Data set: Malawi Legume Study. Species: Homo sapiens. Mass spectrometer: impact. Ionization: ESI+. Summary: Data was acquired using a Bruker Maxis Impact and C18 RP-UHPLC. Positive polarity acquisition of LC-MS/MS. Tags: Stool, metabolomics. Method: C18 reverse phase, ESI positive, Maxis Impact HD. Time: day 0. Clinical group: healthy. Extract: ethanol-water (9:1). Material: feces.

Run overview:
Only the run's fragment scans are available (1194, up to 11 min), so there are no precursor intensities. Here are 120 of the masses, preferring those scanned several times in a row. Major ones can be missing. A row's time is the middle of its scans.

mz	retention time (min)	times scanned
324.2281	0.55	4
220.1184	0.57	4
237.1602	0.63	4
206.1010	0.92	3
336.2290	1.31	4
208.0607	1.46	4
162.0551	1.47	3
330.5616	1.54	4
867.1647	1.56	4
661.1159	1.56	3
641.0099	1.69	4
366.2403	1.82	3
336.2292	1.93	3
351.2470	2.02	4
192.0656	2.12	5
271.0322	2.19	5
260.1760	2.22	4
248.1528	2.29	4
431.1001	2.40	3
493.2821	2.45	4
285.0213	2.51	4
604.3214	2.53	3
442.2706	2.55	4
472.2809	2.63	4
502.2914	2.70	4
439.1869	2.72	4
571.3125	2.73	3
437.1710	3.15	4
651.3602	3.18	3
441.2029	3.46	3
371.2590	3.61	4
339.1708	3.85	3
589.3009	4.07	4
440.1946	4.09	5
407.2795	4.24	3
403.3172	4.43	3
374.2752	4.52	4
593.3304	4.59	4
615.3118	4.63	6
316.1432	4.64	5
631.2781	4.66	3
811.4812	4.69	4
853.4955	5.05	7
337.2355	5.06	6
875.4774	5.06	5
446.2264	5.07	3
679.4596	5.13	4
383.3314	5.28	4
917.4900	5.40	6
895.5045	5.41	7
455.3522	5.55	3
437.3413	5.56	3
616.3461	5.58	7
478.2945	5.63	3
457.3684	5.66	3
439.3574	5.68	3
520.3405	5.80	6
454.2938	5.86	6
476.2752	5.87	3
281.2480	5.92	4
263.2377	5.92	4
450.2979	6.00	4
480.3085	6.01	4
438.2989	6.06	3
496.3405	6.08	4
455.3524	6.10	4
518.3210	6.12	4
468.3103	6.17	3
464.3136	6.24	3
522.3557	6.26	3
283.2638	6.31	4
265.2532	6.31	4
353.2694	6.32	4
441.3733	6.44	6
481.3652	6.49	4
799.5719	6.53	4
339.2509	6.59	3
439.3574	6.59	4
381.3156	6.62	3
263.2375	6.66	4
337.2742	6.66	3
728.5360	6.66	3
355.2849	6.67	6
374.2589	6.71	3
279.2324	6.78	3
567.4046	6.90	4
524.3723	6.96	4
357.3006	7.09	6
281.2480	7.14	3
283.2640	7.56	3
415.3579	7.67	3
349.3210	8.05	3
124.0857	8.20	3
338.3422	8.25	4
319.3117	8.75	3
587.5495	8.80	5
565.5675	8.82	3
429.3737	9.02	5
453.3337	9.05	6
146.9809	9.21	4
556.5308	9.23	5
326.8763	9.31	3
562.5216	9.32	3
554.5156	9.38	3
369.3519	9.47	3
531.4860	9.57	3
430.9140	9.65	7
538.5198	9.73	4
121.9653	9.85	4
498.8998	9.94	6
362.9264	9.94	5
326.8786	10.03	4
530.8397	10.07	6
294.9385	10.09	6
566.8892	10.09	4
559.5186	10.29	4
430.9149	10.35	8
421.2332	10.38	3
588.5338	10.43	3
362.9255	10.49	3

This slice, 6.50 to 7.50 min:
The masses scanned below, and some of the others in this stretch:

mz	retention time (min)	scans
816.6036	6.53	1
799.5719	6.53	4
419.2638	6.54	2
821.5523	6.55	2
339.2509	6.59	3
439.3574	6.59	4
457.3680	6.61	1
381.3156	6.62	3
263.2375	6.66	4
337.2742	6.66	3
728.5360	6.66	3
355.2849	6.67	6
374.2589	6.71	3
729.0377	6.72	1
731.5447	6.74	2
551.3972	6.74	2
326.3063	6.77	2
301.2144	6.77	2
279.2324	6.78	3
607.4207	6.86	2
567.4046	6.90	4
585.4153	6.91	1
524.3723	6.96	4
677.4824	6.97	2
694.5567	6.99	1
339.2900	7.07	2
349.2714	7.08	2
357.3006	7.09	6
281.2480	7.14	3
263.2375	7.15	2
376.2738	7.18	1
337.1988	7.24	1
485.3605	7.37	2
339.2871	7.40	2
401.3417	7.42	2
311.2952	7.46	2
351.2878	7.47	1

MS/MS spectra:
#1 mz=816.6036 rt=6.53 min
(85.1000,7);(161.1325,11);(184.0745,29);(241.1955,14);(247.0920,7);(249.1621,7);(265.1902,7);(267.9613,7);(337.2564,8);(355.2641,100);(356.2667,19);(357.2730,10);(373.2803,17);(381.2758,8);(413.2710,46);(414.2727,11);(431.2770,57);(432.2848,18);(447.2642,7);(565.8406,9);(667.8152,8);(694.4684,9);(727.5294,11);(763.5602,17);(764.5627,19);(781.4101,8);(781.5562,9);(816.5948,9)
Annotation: Ion formula probably C48H82NO9+. A better scan would help confirm this. (p = 0.69).
Peaks:
- m/z 161.1325 C12H17+
- m/z 241.1955 C18H25+
- m/z 249.1621 C19H21+
- m/z 337.2564 C17H37O6+
- m/z 355.2641 C24H35O2+
- m/z 413.2710 C29H35NO+•
- m/z 431.2770 C26H39O5+
- m/z 432.2848 C26H40O5+•
- m/z 727.5294 C48H71O5+
- m/z 763.5602 C44H77NO9+•
- m/z 764.5627 C44H78NO9+
- m/z 781.5562 C48H77O8+
- m/z 816.5948 C48H82NO9+ precursor

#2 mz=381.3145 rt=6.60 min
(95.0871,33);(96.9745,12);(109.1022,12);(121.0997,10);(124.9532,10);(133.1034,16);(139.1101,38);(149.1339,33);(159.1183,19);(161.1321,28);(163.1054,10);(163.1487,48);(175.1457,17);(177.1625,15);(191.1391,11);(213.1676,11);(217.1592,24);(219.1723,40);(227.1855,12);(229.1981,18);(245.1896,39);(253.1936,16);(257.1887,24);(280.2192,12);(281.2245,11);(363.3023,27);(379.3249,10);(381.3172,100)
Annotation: Neutral losses: H2O to 363.3023. Small ions: 161.1321 C12H17+. No confident formula. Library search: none.

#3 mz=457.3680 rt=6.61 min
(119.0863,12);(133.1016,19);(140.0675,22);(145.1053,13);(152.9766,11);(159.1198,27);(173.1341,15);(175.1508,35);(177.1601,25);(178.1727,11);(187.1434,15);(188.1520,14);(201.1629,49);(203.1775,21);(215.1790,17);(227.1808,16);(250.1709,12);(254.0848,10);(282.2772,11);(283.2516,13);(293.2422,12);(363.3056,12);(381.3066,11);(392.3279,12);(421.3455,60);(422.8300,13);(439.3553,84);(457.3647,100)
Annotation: Composition C30H49O3+; not identified further.

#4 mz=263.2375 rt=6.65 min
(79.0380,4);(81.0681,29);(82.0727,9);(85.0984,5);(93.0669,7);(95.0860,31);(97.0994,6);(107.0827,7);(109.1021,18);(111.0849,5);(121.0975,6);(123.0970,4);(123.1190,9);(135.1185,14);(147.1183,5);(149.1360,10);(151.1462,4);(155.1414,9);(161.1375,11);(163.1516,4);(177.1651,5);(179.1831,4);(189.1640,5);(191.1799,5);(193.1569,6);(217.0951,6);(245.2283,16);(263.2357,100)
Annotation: Composition C18H31O+; not identified further. Possibly formed in the source.

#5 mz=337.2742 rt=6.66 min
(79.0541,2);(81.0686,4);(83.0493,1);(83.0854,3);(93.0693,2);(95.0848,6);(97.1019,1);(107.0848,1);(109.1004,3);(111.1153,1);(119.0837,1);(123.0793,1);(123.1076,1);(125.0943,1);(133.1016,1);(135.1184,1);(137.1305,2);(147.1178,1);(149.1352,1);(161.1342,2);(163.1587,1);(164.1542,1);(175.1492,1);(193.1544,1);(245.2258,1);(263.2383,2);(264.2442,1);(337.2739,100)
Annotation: Composition C21H37O3+; not identified further. A better scan would help confirm this. (p = 0.97).
Possible structures for C21H36O3 [M+H]+ (probability):
- 0.06 Pregnanetriol, CC(O)C1(O)CCC2C3CCC4CC(O)CCC4(C)C3CCC21C
- 0.06 oxiran-2-ylmethyl (9Z,12Z)-octadeca-9,12-dienoate, CCCCCC=CCC=CCCCCCCCC(=O)OCC1CO1
- 0.88 something else
Peaks:
- m/z 79.0541 C6H7+
- m/z 83.0493 C5H7O+
- m/z 83.0854 C6H11+
- m/z 93.0693 C7H9+
- m/z 95.0848 C7H11+
- m/z 97.1019 C7H13+
- m/z 107.0848 C8H11+
- m/z 109.1004 C8H13+
- m/z 123.0793 C8H11O+
- m/z 133.1016 C10H13+
- m/z 245.2258 C18H29+
- m/z 337.2739 C21H37O3+ precursor

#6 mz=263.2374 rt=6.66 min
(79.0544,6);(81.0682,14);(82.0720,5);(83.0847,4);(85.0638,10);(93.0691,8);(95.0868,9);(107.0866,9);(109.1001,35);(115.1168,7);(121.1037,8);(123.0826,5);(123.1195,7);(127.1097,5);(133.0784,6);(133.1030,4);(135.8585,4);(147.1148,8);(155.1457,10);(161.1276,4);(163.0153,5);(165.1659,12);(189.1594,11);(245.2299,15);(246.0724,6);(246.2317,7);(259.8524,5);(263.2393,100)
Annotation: Small ions: 93.0691 C7H9+, 83.0847 C6H11+, 79.0544 C6H7+. No confident formula. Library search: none.

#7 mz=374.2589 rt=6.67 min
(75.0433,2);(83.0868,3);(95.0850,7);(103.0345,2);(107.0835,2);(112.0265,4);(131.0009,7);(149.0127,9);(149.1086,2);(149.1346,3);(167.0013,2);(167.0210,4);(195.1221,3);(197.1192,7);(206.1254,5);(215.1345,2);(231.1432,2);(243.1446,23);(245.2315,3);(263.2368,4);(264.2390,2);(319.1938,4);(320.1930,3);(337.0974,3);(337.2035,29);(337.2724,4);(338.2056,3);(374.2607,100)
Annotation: Small ions: 95.0850 C7H11+, 75.0433 C3H7O2+. No confident formula. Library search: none.

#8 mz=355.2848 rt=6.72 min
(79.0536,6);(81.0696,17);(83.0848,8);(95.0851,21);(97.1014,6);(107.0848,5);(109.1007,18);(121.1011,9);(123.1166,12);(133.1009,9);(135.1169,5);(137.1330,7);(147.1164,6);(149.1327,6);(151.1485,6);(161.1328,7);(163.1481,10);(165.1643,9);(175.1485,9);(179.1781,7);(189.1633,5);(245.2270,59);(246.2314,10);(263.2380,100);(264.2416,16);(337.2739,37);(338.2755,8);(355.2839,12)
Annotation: [M+H]+ of MG 18:2, C21H38O4; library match, given at the level the spectrum supports.
Peaks:
- m/z 79.0536 C6H7+
- m/z 81.0696 C6H9+
- m/z 83.0848 C6H11+
- m/z 95.0851 C7H11+
- m/z 97.1014 C7H13+
- m/z 107.0848 C8H11+
- m/z 109.1007 C8H13+
- m/z 121.1011 C9H13+
- m/z 123.1166 C9H15+
- m/z 133.1009 C10H13+
- m/z 135.1169 C10H15+
- m/z 137.1330 C10H17+
- m/z 147.1164 C11H15+
- m/z 149.1327 C11H17+
- m/z 151.1485 C11H19+
- m/z 161.1328 C12H17+
- m/z 163.1481 C12H19+
- m/z 165.1643 C12H21+
- m/z 175.1485 C13H19+
- m/z 189.1633 C14H21+
- m/z 245.2270 C18H29+
- m/z 337.2739 C21H37O3+
- m/z 355.2839 C21H39O4+ precursor

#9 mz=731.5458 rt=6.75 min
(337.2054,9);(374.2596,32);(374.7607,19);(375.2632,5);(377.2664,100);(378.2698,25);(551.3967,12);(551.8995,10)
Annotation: Elutes with scan 8, and the two masses fit one molecule, C21H38O4, as [M+H]+ there and [2M+Na]+ here. That would make the ion C42H76NaO8+.
Peaks:
- m/z 374.2596 C27H34O+•

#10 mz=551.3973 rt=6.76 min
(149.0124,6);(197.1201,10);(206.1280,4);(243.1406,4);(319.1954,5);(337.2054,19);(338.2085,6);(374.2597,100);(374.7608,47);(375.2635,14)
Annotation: Ion formula probably C31H56N2O4P+. This ion alone may not settle the call. (p = 0.80)

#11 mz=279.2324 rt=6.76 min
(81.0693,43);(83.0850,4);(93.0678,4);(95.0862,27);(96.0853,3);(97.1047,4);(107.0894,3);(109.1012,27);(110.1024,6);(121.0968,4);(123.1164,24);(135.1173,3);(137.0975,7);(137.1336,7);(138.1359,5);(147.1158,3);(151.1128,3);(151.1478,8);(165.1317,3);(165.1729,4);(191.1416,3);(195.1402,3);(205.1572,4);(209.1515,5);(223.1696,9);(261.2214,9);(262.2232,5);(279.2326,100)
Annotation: Likely the lipid FA 18:3 (C18H30O2, [M+H]+). (p = 0.79).
Peaks:
- m/z 81.0693 C6H9+
- m/z 83.0850 C6H11+
- m/z 95.0862 C7H11+
- m/z 109.1012 C8H13+
- m/z 123.1164 C9H15+
- m/z 135.1173 C10H15+
- m/z 147.1158 C11H15+
- m/z 151.1478 C11H19+
- m/z 223.1696 C14H23O2+
- m/z 261.2214 C18H29O+
- m/z 279.2326 C18H31O2+ precursor

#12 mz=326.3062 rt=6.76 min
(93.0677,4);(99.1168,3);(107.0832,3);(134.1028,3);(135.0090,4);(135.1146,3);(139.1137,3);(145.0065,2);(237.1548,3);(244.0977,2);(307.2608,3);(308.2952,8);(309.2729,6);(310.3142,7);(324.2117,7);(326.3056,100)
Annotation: Ion C20H40NO2+, likely [M+H]+ of C20H39NO2; structure open.

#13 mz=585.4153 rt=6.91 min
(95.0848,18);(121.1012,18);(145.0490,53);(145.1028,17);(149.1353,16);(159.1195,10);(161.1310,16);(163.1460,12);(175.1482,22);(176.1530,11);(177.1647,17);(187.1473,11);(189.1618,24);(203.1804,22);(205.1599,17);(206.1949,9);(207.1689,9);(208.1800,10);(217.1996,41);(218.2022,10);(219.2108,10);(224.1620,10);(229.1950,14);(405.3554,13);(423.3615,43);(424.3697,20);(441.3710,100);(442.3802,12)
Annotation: Ion formula probably C36H57O6+. (p = 0.86).
Peaks:
- m/z 95.0848 C7H11+
- m/z 121.1012 C9H13+
- m/z 145.0490 C6H9O4+
- m/z 175.1482 C13H19+
- m/z 187.1473 C14H19+
- m/z 219.2108 C16H27+
- m/z 229.1950 C17H25+
- m/z 405.3554 C23H49O5+
- m/z 423.3615 C30H47O+
- m/z 424.3697 C30H48O+•
- m/z 441.3710 C30H49O2+
- m/z 442.3802 C30H50O2+•

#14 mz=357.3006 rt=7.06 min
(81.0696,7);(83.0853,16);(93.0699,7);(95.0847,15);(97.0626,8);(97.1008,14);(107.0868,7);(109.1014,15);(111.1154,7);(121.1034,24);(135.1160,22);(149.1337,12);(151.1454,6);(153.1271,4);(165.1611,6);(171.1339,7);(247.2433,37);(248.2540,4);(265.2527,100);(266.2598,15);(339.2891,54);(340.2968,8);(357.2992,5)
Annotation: Lipid MG 18:1 (C21H40O4, [M+H]+), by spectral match. (monoacylglycerol).
Peaks:
- m/z 81.0696 C6H9+
- m/z 83.0853 C6H11+
- m/z 93.0699 C7H9+
- m/z 95.0847 C7H11+
- m/z 97.1008 C7H13+
- m/z 109.1014 C8H13+
- m/z 135.1160 C10H15+
- m/z 153.1271 C10H17O+
- m/z 265.2527 C18H33O+
- m/z 339.2891 C21H39O3+
- m/z 357.2992 C21H41O4+ precursor

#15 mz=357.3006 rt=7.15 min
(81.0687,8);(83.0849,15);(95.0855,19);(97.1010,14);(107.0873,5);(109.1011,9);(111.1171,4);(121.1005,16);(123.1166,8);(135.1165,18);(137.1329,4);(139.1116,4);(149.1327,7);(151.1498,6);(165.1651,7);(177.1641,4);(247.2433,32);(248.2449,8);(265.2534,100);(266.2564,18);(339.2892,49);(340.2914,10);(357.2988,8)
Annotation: Lipid MG 18:1 (C21H40O4, [M+H]+), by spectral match. Compound class: monoacylglycerol.
Peaks:
- m/z 81.0687 C6H9+
- m/z 83.0849 C6H11+
- m/z 95.0855 C7H11+
- m/z 97.1010 C7H13+
- m/z 109.1011 C8H13+
- m/z 111.1171 C8H15+
- m/z 121.1005 C9H13+
- m/z 123.1166 C9H15+
- m/z 135.1165 C10H15+
- m/z 137.1329 C10H17+
- m/z 139.1116 C9H15O+
- m/z 149.1327 C11H17+
- m/z 177.1641 C13H21+
- m/z 265.2534 C18H33O+
- m/z 339.2892 C21H39O3+
- m/z 357.2988 C21H41O4+ precursor

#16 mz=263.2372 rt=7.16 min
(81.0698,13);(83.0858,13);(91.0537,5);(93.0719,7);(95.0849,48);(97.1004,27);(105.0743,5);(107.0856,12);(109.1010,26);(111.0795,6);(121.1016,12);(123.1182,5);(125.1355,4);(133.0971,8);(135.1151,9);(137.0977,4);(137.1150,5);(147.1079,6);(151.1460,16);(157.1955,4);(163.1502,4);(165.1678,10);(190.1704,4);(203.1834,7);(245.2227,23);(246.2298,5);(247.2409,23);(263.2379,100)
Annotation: Composition C18H31O+; not identified further. (p = 1.00).
Peaks:
- m/z 81.0698 C6H9+
- m/z 83.0858 C6H11+
- m/z 91.0537 C7H7+
- m/z 95.0849 C7H11+
- m/z 97.1004 C7H13+
- m/z 107.0856 C8H11+
- m/z 109.1010 C8H13+
- m/z 111.0795 C7H11O+
- m/z 121.1016 C9H13+
- m/z 157.1955 C11H25+
- m/z 263.2379 C18H31O+ precursor

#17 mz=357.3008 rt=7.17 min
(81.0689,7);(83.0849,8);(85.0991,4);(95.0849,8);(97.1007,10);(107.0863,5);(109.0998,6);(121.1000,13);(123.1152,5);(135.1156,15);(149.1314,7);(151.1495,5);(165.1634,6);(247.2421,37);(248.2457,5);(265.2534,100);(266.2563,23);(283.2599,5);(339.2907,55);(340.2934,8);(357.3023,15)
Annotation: [M+H]+ of MG 18:1, C21H40O4; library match, given at the level the spectrum supports.
Peaks:
- m/z 81.0689 C6H9+
- m/z 83.0849 C6H11+
- m/z 95.0849 C7H11+
- m/z 97.1007 C7H13+
- m/z 107.0863 C8H11+
- m/z 121.1000 C9H13+
- m/z 135.1156 C10H15+
- m/z 149.1314 C11H17+
- m/z 165.1634 C12H21+
- m/z 247.2421 C18H31+
- m/z 265.2534 C18H33O+
- m/z 357.3023 C21H41O4+ precursor

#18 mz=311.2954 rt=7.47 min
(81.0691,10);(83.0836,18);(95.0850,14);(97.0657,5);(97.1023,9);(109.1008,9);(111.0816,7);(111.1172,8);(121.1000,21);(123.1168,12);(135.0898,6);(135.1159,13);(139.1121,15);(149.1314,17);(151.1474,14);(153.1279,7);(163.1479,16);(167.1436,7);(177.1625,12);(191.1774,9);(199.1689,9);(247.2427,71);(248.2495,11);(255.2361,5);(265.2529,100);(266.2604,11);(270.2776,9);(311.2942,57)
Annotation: Ion C20H39O2+, likely [M+H]+ of C20H38O2; structure open. (p = 0.95). Class: Fatty Acyls.
Peaks:
- m/z 81.0691 C6H9+
- m/z 95.0850 C7H11+
- m/z 109.1008 C8H13+
- m/z 111.1172 C8H15+
- m/z 121.1000 C9H13+
- m/z 123.1168 C9H15+
- m/z 135.1159 C10H15+
- m/z 139.1121 C9H15O+
- m/z 149.1314 C11H17+
- m/z 151.1474 C11H19+
- m/z 153.1279 C10H17O+
- m/z 163.1479 C12H19+
- m/z 167.1436 C11H19O+
- m/z 199.1689 C12H23O2+
- m/z 247.2427 C18H31+
- m/z 265.2529 C18H33O+
- m/z 311.2942 C20H39O2+ precursor

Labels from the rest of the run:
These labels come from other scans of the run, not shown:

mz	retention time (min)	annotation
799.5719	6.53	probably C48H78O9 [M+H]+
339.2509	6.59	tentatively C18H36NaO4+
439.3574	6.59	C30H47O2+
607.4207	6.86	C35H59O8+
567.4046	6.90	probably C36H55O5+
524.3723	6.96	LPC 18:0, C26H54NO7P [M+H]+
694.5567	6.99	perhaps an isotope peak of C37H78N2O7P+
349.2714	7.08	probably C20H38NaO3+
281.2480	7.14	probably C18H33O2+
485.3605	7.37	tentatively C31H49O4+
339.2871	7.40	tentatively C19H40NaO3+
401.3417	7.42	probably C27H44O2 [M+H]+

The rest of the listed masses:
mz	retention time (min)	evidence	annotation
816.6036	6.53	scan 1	tentatively C48H82NO9+
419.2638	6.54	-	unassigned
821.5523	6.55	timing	probably [M+Na]+ of the molecule that gives 799.5719 (C48H78O9)
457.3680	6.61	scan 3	probably C30H49O3+
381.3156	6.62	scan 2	unassigned
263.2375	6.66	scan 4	probably C18H31O+
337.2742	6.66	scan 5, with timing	probably [M+H-H2O]+ of the molecule that gives 355.2849 (putatively MG 18:2)
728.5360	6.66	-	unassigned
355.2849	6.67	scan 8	putatively MG 18:2, C21H38O4 [M+H]+
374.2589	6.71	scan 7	unassigned
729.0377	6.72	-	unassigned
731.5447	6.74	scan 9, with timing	probably [2M+Na]+ of the molecule that gives 355.2849 (putatively MG 18:2)
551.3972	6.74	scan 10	tentatively C31H56N2O4P+
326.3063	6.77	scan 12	probably C20H39NO2 [M+H]+
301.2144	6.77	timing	probably [M+Na]+ of the molecule that gives 279.2324 (likely FA 18:3)
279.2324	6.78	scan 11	likely FA 18:3, C18H30O2 [M+H]+
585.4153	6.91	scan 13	tentatively C36H57O6+
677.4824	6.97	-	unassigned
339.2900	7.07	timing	probably [M+H-H2O]+ of the molecule that gives 357.3006 (putatively MG 18:1)
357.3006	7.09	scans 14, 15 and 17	putatively MG 18:1, C21H40O4 [M+H]+
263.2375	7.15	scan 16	C18H31O+
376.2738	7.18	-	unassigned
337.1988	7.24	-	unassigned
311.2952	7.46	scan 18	probably C20H38O2 [M+H]+
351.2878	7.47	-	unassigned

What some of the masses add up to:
- At 6.53 min, 2 masses probably come from one molecule, C48H78O9: 799.5719 [M+H]+ and 821.5523 [M+Na]+.
- At 6.67 min, 3 masses probably come from one molecule, putatively MG 18:2 (C21H38O4): 355.2849 [M+H]+, 337.2742 [M+H-H2O]+ and 731.5447 [2M+Na]+.
- At 6.78 min, 2 masses probably come from one molecule, likely FA 18:3 (C18H30O2): 279.2324 [M+H]+ and 301.2144 [M+Na]+.
- At 7.09 min, 2 masses probably come from one molecule, putatively MG 18:1 (C21H40O4): 357.3006 [M+H]+ and 339.2900 [M+H-H2O]+.